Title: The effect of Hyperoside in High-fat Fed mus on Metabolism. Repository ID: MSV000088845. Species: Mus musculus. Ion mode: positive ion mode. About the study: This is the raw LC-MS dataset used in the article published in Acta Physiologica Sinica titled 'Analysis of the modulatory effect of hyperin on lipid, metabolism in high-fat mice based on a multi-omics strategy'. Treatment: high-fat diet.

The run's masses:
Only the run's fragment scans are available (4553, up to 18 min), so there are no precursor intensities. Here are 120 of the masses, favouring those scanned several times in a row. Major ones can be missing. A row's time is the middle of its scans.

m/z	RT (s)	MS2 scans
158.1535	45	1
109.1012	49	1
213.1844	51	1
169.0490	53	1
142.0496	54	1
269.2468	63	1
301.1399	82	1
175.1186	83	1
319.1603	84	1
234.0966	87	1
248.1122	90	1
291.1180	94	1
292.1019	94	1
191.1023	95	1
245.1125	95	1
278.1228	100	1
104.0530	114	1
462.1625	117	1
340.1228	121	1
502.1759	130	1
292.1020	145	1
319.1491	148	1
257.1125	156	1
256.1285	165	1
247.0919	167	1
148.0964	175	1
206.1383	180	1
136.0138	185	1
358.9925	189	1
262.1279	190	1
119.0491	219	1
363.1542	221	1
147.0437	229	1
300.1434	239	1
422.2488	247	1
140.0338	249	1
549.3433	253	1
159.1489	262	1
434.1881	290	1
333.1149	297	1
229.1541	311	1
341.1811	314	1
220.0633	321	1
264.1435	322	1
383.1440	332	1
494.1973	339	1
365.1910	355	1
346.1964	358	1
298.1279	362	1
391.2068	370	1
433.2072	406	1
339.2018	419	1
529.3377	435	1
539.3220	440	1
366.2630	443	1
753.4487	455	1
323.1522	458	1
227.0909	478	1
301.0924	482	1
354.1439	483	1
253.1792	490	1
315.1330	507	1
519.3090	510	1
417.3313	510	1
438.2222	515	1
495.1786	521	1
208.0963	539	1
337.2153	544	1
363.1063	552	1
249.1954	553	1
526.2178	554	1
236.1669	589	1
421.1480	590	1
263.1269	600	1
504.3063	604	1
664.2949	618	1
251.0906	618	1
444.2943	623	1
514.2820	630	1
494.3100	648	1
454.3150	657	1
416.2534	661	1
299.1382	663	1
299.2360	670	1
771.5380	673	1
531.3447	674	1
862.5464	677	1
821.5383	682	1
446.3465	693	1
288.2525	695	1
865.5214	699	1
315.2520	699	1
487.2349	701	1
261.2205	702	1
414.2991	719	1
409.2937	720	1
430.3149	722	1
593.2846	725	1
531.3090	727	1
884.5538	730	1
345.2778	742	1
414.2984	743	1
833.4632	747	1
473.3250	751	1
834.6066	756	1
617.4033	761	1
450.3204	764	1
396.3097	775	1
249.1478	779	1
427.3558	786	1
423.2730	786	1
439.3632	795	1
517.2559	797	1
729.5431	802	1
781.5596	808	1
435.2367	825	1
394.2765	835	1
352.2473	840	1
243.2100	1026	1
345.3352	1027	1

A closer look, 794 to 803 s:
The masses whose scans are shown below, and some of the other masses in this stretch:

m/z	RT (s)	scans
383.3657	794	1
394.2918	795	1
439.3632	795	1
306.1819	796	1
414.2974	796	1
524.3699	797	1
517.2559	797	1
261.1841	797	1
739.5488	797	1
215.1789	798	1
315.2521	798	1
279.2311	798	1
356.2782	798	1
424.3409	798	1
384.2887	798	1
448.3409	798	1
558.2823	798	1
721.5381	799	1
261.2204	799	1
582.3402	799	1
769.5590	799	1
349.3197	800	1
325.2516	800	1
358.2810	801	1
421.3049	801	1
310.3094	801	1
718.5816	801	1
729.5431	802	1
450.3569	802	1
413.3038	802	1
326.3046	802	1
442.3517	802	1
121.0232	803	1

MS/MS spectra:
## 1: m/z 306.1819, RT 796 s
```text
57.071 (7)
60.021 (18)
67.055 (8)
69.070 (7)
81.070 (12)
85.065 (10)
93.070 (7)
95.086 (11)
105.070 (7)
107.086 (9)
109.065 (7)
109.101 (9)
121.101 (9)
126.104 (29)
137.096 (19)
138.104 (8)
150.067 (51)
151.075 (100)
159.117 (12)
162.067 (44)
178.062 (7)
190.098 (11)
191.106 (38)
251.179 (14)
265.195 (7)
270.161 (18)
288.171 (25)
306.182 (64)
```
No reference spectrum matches. Formula candidates: C14H29NO4P+ 0.13. Losses from the precursor: H2O to 288.171, 2 H2O to 270.161. Fragments with one fitting formula: 159.117 C12H15+, 137.096 C9H13O+, 121.101 C9H13+, 109.101 C8H13+, 109.065 C7H9O+, 107.086 C8H11+, 105.070 C8H9+, 95.086 C7H11+, 93.070 C7H9+, 85.065 C5H9O+, 81.070 C6H9+.

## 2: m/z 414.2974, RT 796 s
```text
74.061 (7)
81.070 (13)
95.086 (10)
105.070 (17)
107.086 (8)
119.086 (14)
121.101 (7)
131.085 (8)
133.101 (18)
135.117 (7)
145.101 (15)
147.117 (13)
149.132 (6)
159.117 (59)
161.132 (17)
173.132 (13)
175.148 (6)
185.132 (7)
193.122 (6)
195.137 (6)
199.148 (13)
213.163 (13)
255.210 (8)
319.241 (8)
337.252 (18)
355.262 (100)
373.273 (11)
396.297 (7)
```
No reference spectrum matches. Formula: undetermined. Fragments with one fitting formula: 173.132 C13H17+, 161.132 C12H17+, 159.117 C12H15+, 149.132 C11H17+, 147.117 C11H15+, 145.101 C11H13+, 135.117 C10H15+, 133.101 C10H13+, 131.085 C10H11+, 121.101 C9H13+, 119.086 C9H11+, 107.086 C8H11+, 105.070 C8H9+, 95.086 C7H11+, 81.070 C6H9+.

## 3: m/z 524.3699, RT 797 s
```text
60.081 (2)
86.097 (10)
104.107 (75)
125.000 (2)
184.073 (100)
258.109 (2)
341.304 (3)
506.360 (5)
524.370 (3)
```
Level 3: LPC 18:0 | C26H54NO7P | [M+H]+.
Peaks:
86.097: C5H12N+
104.107: C5H14NO+
184.073: C5H15NO4P+
506.360: C26H53NO6P+ (H2O lost)
524.370: C26H55NO7P+ precursor

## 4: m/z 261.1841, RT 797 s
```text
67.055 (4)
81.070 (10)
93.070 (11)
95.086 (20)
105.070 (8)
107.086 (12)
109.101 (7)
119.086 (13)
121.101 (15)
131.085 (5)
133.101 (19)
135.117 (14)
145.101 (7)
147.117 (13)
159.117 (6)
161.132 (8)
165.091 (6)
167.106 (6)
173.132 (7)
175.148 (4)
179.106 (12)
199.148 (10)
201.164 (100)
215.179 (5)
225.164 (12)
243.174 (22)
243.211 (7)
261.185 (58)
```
Composition C17H25O2+; not identified further. (p = 0.99).
Peaks:
67.055: C5H7+ (C12H18O2 lost)
81.070: C6H9+ (C11H16O2 lost)
93.070: C7H9+ (C10H16O2 lost)
95.086: C7H11+ (C10H14O2 lost)
105.070: C8H9+ (C9H16O2 lost)
107.086: C8H11+ (C9H14O2 lost)
109.101: C8H13+ (C9H12O2 lost)
119.086: C9H11+ (C8H14O2 lost)
121.101: C9H13+ (C8H12O2 lost)
131.085: C10H11+ (C7H14O2 lost)
133.101: C10H13+ (C7H12O2 lost)
135.117: C10H15+ (C7H10O2 lost)
145.101: C11H13+ (C6H12O2 lost)
147.117: C11H15+ (C6H10O2 lost)
159.117: C12H15+ (C5H10O2 lost)
161.132: C12H17+ (C5H8O2 lost)
165.091: C10H13O2+ (C7H12 lost)
167.106: C10H15O2+ (C7H10 lost)
173.132: C13H17+ (C4H8O2 lost)
175.148: C13H19+ (C4H6O2 lost)
179.106: C11H15O2+ (C6H10 lost)
199.148: C15H19+ (C2H6O2 lost)
201.164: C15H21+ (C2H4O2 lost)
215.179: C16H23+ (CH2O2 lost)
225.164: C17H21+ (2 H2O lost)
243.174: C17H23O+ (H2O lost)
261.185: C17H25O2+ precursor

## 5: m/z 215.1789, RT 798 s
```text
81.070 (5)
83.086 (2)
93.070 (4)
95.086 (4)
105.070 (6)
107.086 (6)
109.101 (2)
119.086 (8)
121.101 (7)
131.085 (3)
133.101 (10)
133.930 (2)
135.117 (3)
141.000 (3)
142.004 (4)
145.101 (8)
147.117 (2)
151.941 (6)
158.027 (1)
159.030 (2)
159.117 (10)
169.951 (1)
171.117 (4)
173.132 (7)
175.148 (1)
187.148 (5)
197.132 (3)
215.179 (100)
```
Composition C16H23+; not identified further. (p = 1.00).
Peaks:
81.070: C6H9+ (C10H14 lost)
83.086: C6H11+ (C10H12 lost)
93.070: C7H9+ (C9H14 lost)
95.086: C7H11+ (C9H12 lost)
105.070: C8H9+ (C8H14 lost)
107.086: C8H11+ (C8H12 lost)
109.101: C8H13+ (C8H10 lost)
119.086: C9H11+ (C7H12 lost)
121.101: C9H13+ (C7H10 lost)
131.085: C10H11+ (C6H12 lost)
133.101: C10H13+ (C6H10 lost)
135.117: C10H15+ (C6H8 lost)
145.101: C11H13+ (C5H10 lost)
147.117: C11H15+ (C5H8 lost)
159.117: C12H15+ (C4H8 lost)
171.117: C13H15+ (C3H8 lost)
173.132: C13H17+ (C3H6 lost)
175.148: C13H19+ (C3H4 lost)
187.148: C14H19+ (C2H4 lost)
215.179: C16H23+ precursor

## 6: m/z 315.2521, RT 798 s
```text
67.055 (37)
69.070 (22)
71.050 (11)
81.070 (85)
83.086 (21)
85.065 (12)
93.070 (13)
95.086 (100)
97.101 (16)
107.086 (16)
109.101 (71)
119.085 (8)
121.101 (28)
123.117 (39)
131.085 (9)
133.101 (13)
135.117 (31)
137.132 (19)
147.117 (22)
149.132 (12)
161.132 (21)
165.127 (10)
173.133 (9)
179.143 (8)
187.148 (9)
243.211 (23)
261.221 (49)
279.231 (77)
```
Likely formula C18H34O4 ([M+H]+, ion C18H35O4+). (p = 0.81).
Peaks:
67.055: C5H7+
69.070: C5H9+
71.050: C4H7O+
81.070: C6H9+
83.086: C6H11+
85.065: C5H9O+
93.070: C7H9+
95.086: C7H11+
97.101: C7H13+
107.086: C8H11+
109.101: C8H13+
119.085: C9H11+
121.101: C9H13+
123.117: C9H15+ (C9H20O4 lost)
131.085: C10H11+
133.101: C10H13+
135.117: C10H15+
137.132: C10H17+ (C8H18O4 lost)
147.117: C11H15+
149.132: C11H17+
161.132: C12H17+
165.127: C11H17O+
173.133: C13H17+
243.211: C18H27+
261.221: C18H29O+ (3 H2O lost)
279.231: C18H31O2+ (2 H2O lost)
Candidates for C18H34O4 [M+H]+, with the chance of each:
18-hydroxy-(9,10)-epoxy-octadecanoate, O=C(O)CCCCCCCC1OC1CCCCCCCCO, p=0.10
something else, p=0.90

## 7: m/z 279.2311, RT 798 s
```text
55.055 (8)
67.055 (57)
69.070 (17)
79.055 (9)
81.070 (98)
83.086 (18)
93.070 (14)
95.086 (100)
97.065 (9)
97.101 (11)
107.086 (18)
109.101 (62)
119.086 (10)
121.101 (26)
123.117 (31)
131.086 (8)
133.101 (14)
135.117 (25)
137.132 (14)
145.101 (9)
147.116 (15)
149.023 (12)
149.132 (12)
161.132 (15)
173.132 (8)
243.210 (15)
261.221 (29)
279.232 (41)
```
Appears at about the same time as scan 6, and together they fit one molecule, C18H34O4, as [M+H]+ there and [M+H-2H2O]+ here. So this ion is probably C18H31O2+.
Peaks:
55.055: C4H7+
67.055: C5H7+
69.070: C5H9+
79.055: C6H7+
81.070: C6H9+ (C12H22O2 lost)
83.086: C6H11+ (C12H20O2 lost)
93.070: C7H9+ (C11H22O2 lost)
95.086: C7H11+ (C11H20O2 lost)
97.065: C6H9O+ (C12H22O lost)
97.101: C7H13+ (C11H18O2 lost)
107.086: C8H11+ (C10H20O2 lost)
109.101: C8H13+ (C10H18O2 lost)
119.086: C9H11+ (C9H20O2 lost)
121.101: C9H13+ (C9H18O2 lost)
123.117: C9H15+ (C9H16O2 lost)
131.086: C10H11+
133.101: C10H13+ (C8H18O2 lost)
135.117: C10H15+ (C8H16O2 lost)
137.132: C10H17+ (C8H14O2 lost)
145.101: C11H13+
147.116: C11H15+ (C7H16O2 lost)
149.132: C11H17+ (C7H14O2 lost)
161.132: C12H17+ (C6H14O2 lost)
243.210: C18H27+ (2 H2O lost)
261.221: C18H29O+ (H2O lost)
279.232: C18H31O2+ precursor

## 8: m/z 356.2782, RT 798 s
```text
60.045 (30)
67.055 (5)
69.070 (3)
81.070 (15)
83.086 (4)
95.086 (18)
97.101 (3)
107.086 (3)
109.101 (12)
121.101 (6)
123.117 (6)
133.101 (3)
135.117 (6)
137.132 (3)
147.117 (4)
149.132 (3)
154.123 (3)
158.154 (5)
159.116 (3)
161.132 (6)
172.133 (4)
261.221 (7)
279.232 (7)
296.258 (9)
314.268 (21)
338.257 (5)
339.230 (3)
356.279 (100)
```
Likely formula C20H37NO4 ([M+H]+, ion C20H38NO4+). (p = 0.76).
Peaks:
60.045: C2H6NO+
67.055: C5H7+
69.070: C5H9+
81.070: C6H9+
83.086: C6H11+
95.086: C7H11+
97.101: C7H13+
107.086: C8H11+
109.101: C8H13+
121.101: C9H13+
123.117: C9H15+
133.101: C10H13+
135.117: C10H15+
137.132: C10H17+
147.117: C11H15+
149.132: C11H17+
154.123: C9H16NO+
158.154: C9H20NO+ (C11H18O3 lost)
159.116: C12H15+
161.132: C12H17+
172.133: C9H18NO2+ (C11H20O2 lost)
261.221: C18H29O+
279.232: C18H31O2+ (C2H7NO2 lost)
296.258: C18H34NO2+ (C2H4O2 lost)
314.268: C18H36NO3+ (C2H2O lost)
356.279: C20H38NO4+ precursor

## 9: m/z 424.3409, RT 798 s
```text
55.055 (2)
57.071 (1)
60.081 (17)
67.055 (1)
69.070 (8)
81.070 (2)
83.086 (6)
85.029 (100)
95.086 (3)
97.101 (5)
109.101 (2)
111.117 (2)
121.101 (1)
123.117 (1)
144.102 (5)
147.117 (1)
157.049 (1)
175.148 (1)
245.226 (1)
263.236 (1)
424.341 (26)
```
Composition C25H46NO4+; not identified further. (p = 1.00). Class: Fatty Acyls.
Peaks:
60.081: C3H10N+
69.070: C5H9+
83.086: C6H11+
85.029: C4H5O2+
97.101: C7H13+
144.102: C7H14NO2+
424.341: C25H46NO4+ precursor

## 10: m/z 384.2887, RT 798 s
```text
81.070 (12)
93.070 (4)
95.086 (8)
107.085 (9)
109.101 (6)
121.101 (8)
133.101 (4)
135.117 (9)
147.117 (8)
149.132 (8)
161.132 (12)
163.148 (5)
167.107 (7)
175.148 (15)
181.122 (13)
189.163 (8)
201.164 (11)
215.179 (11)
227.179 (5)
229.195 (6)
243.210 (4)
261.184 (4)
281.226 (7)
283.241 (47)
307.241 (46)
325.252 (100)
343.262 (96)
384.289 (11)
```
Composition C25H38NO2+; not identified further. (p = 0.97).
Peaks:
81.070: C6H9+
93.070: C7H9+
95.086: C7H11+
107.085: C8H11+
109.101: C8H13+
121.101: C9H13+
135.117: C10H15+
147.117: C11H15+
149.132: C11H17+
161.132: C12H17+
163.148: C12H19+
167.107: C10H15O2+
175.148: C13H19+
181.122: C11H17O2+
189.163: C14H21+ (C11H17NO2 lost)
201.164: C15H21+ (C10H17NO2 lost)
215.179: C16H23+ (C9H15NO2 lost)
227.179: C17H23+ (C8H15NO2 lost)
229.195: C17H25+ (C8H13NO2 lost)
281.226: C21H29+ (C4H9NO2 lost)
283.241: C21H31+ (C4H7NO2 lost)
307.241: C23H31+ (C2H7NO2 lost)
325.252: C23H33O+ (C2H5NO lost)
343.262: C23H35O2+ (C2H3N lost)
384.289: C25H38NO2+ precursor

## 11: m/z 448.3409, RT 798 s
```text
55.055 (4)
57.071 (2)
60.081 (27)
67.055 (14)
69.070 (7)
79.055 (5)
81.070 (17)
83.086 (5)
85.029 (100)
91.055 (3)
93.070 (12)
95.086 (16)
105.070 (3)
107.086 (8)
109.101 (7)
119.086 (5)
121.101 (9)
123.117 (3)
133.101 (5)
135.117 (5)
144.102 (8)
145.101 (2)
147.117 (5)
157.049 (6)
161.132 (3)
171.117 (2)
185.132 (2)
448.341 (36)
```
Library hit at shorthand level: CAR 20:4 | C27H45NO4 | [M+H]+. Double-bond position and branching are not determined.
Peaks:
55.055: C4H7+
57.071: C4H9+
60.081: C3H10N+
67.055: C5H7+
69.070: C5H9+
79.055: C6H7+
81.070: C6H9+
83.086: C6H11+
85.029: C4H5O2+
91.055: C7H7+
93.070: C7H9+
95.086: C7H11+
105.070: C8H9+
107.086: C8H11+
109.101: C8H13+
119.086: C9H11+
121.101: C9H13+
123.117: C9H15+
133.101: C10H13+
135.117: C10H15+
144.102: C7H14NO2+
145.101: C11H13+
147.117: C11H15+
157.049: C7H9O4+
161.132: C12H17+
171.117: C13H15+
185.132: C14H17+
448.341: C27H46NO4+ precursor

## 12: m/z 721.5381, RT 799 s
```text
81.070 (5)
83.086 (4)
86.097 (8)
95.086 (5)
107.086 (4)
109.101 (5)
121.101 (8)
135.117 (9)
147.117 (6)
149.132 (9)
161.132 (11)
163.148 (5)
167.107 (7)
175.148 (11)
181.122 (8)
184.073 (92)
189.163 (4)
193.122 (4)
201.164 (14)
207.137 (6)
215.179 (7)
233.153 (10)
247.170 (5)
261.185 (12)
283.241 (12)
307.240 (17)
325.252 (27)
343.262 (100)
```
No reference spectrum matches. Formula candidates: C46H73O6+ 0.72; C39H78O9P+ 0.11; C38H77N2O8S+ 0.09. Top candidate: [M+H]+ of C46H72O6. If C46H73O6+: assigned ions: 343.262 C23H35O2+, 325.252 C23H33O+, 283.241 C21H31+, 261.185 C17H25O2+, 247.170 C16H23O2+, 233.153 C15H21O2+, 215.179 C16H23+, 207.137 C13H19O2+, 201.164 C15H21+, 181.122 C11H17O2+, 175.148 C13H19+, 167.107 C10H15O2+, 163.148 C12H19+, 161.132 C12H17+, 149.132 C11H17+, 147.117 C11H15+, 135.117 C10H15+, 121.101 C9H13+, 109.101 C8H13+, 95.086 C7H11+, 83.086 C6H11+, 81.070 C6H9+.

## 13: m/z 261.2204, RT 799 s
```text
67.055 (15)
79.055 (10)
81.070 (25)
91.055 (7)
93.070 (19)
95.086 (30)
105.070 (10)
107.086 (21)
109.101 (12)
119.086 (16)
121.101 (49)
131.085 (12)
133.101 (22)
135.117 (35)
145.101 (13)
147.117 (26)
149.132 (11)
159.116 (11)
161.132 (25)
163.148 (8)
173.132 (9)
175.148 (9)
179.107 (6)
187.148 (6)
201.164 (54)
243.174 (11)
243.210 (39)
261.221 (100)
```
Composition C18H29O+; not identified further. (p = 1.00).
Peaks:
67.055: C5H7+ (C13H22O lost)
79.055: C6H7+ (C12H22O lost)
81.070: C6H9+ (C12H20O lost)
91.055: C7H7+ (C11H22O lost)
93.070: C7H9+ (C11H20O lost)
95.086: C7H11+ (C11H18O lost)
105.070: C8H9+ (C10H20O lost)
107.086: C8H11+ (C10H18O lost)
109.101: C8H13+ (C10H16O lost)
119.086: C9H11+ (C9H18O lost)
121.101: C9H13+ (C9H16O lost)
131.085: C10H11+ (C8H18O lost)
133.101: C10H13+ (C8H16O lost)
135.117: C10H15+ (C8H14O lost)
145.101: C11H13+ (C7H16O lost)
147.117: C11H15+ (C7H14O lost)
149.132: C11H17+ (C7H12O lost)
159.116: C12H15+ (C6H14O lost)
161.132: C12H17+ (C6H12O lost)
163.148: C12H19+ (C6H10O lost)
173.132: C13H17+ (C5H12O lost)
175.148: C13H19+ (C5H10O lost)
187.148: C14H19+ (C4H10O lost)
201.164: C15H21+ (C3H8O lost)
243.210: C18H27+ (H2O lost)
261.221: C18H29O+ precursor

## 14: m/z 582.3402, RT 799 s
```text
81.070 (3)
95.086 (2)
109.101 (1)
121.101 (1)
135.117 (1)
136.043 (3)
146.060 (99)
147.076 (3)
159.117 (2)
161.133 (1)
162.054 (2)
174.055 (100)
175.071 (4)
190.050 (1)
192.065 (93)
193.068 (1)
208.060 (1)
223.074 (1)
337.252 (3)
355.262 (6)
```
Likely formula C34H47NO7 ([M+H]+, ion C34H48NO7+). (p = 0.95).
Peaks:
146.060: C9H8NO+
174.055: C10H8NO2+
192.065: C10H10NO3+
355.262: C24H35O2+
Candidates for C34H47NO7 [M+H]+, with the chance of each:
CC(CCC(=O)O)C1CCC2C3C(O)CC4CC(OC(=O)CC5C(=O)Nc6ccccc65)CCC4(C)C3CC(O)C12C (in silico), p=0.17
something else, p=0.83

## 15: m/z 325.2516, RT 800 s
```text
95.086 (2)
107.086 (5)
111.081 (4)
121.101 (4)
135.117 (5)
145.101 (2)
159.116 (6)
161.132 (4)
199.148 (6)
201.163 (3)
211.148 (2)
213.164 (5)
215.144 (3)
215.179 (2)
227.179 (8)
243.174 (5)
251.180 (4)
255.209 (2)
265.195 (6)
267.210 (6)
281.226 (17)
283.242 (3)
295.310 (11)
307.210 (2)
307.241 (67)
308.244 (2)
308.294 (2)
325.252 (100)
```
Composition C23H33O+; not identified further. (p = 0.95).
Peaks:
107.086: C8H11+
111.081: C7H11O+
121.101: C9H13+
135.117: C10H15+ (C13H18O lost)
159.116: C12H15+ (C11H18O lost)
161.132: C12H17+ (C11H16O lost)
199.148: C15H19+ (C8H14O lost)
201.163: C15H21+ (C8H12O lost)
213.164: C16H21+ (C7H12O lost)
227.179: C17H23+ (C6H10O lost)
243.174: C17H23O+ (C6H10 lost)
251.180: C19H23+ (C4H10O lost)
265.195: C20H25+ (C3H8O lost)
267.210: C20H27+ (C3H6O lost)
281.226: C21H29+ (C2H4O lost)
307.241: C23H31+ (H2O lost)
325.252: C23H33O+ precursor

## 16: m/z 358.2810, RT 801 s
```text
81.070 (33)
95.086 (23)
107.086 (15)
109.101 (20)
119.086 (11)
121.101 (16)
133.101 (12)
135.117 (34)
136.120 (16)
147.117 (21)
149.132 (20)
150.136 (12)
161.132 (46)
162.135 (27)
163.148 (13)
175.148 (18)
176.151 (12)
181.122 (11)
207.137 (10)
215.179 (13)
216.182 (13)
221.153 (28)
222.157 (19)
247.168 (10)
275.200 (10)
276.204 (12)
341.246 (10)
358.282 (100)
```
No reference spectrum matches. Formula: undetermined. Fragments with one fitting formula: 163.148 C12H19+, 161.132 C12H17+, 149.132 C11H17+, 147.117 C11H15+, 135.117 C10H15+, 133.101 C10H13+, 121.101 C9H13+, 119.086 C9H11+, 109.101 C8H13+, 107.086 C8H11+, 95.086 C7H11+, 81.070 C6H9+.

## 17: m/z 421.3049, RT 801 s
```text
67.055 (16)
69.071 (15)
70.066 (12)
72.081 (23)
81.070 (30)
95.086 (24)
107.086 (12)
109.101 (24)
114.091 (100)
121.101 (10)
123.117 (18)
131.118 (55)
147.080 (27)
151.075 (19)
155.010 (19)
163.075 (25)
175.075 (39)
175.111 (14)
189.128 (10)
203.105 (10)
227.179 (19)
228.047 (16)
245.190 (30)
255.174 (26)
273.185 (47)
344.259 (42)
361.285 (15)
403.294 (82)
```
Likely formula C24H40N2O4 ([M+H]+, ion C24H41N2O4+). (p = 0.81).
Peaks:
67.055: C5H7+
69.071: C5H9+
70.066: C4H8N+
72.081: C4H10N+
81.070: C6H9+
95.086: C7H11+
107.086: C8H11+
109.101: C8H13+
114.091: C6H12NO+
121.101: C9H13+
123.117: C9H15+
131.118: C6H15N2O+
147.080: C10H11O+
151.075: C9H11O2+
163.075: C10H11O2+
175.075: C11H11O2+
175.111: C12H15O+
189.128: C13H17O+
227.179: C17H23+ (C7H18N2O4 lost)
245.190: C17H25O+ (C7H16N2O3 lost)
273.185: C18H25O2+ (C6H16N2O2 lost)
344.259: C22H34NO2+ (C2H7NO2 lost)
361.285: C22H37N2O2+ (C2H4O2 lost)
403.294: C24H39N2O3+ (H2O lost)

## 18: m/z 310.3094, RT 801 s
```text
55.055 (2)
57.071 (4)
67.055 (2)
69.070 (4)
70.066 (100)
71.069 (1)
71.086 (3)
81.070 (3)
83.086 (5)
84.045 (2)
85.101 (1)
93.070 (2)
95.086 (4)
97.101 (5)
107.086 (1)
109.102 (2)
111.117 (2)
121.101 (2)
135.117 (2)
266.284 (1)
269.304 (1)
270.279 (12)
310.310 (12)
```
Composition C20H40NO+; not identified further. (p = 0.91).
Peaks:
69.070: C5H9+
70.066: C4H8N+
83.086: C6H11+
97.101: C7H13+
270.279: C17H36NO+ (C3H4 lost)
310.310: C20H40NO+ precursor

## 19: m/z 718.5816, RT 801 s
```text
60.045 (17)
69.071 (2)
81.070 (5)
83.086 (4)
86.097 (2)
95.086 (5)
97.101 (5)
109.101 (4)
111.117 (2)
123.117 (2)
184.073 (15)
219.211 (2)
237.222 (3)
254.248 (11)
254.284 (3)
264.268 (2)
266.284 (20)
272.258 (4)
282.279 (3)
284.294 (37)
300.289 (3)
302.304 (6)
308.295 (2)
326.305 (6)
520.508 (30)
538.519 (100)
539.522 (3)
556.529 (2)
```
A weak lead: HexCer 34:0;O3, C40H79NO9, [M+H]+. (p = 0.58).
Peaks:
60.045: C2H6NO+
81.070: C6H9+
95.086: C7H11+
97.101: C7H13+
254.248: C16H32NO+
266.284: C18H36N+
284.294: C18H38NO+
302.304: C18H40NO2+
326.305: C20H40NO2+
520.508: C34H66NO2+ (C6H14O7 lost)
538.519: C34H68NO3+ (C6H12O6 lost)

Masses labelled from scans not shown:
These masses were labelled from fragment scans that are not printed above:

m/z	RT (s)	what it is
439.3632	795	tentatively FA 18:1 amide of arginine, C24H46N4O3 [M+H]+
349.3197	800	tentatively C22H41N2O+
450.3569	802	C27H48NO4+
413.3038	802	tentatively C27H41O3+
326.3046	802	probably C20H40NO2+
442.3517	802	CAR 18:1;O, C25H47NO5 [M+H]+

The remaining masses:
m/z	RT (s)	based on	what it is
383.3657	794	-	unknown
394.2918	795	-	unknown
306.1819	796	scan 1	unknown
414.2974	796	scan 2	unknown
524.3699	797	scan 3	LPC 18:0, C26H54NO7P [M+H]+
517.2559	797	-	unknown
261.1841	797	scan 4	C17H25O2+
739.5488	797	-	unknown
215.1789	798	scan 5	C16H23+
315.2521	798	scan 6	probably C18H34O4 [M+H]+
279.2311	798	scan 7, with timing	probably [M+H-2H2O]+ of the molecule that gives 315.2521 (C18H34O4)
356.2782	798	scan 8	probably C20H37NO4 [M+H]+
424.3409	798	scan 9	C25H46NO4+
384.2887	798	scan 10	C25H38NO2+
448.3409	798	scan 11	putatively CAR 20:4, C27H45NO4 [M+H]+
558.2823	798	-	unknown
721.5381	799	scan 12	unknown
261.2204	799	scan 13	C18H29O+
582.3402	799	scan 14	probably C34H47NO7 [M+H]+
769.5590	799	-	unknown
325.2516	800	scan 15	C23H33O+
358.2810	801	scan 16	unknown
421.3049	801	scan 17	probably C24H40N2O4 [M+H]+
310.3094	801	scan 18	C20H40NO+
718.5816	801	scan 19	tentatively HexCer 34:0;O3, C40H79NO9 [M+H]+
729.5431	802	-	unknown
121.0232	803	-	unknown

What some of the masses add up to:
- At 798 s, 2 masses probably come from one molecule, C18H34O4: 315.2521 [M+H]+ and 279.2311 [M+H-2H2O]+.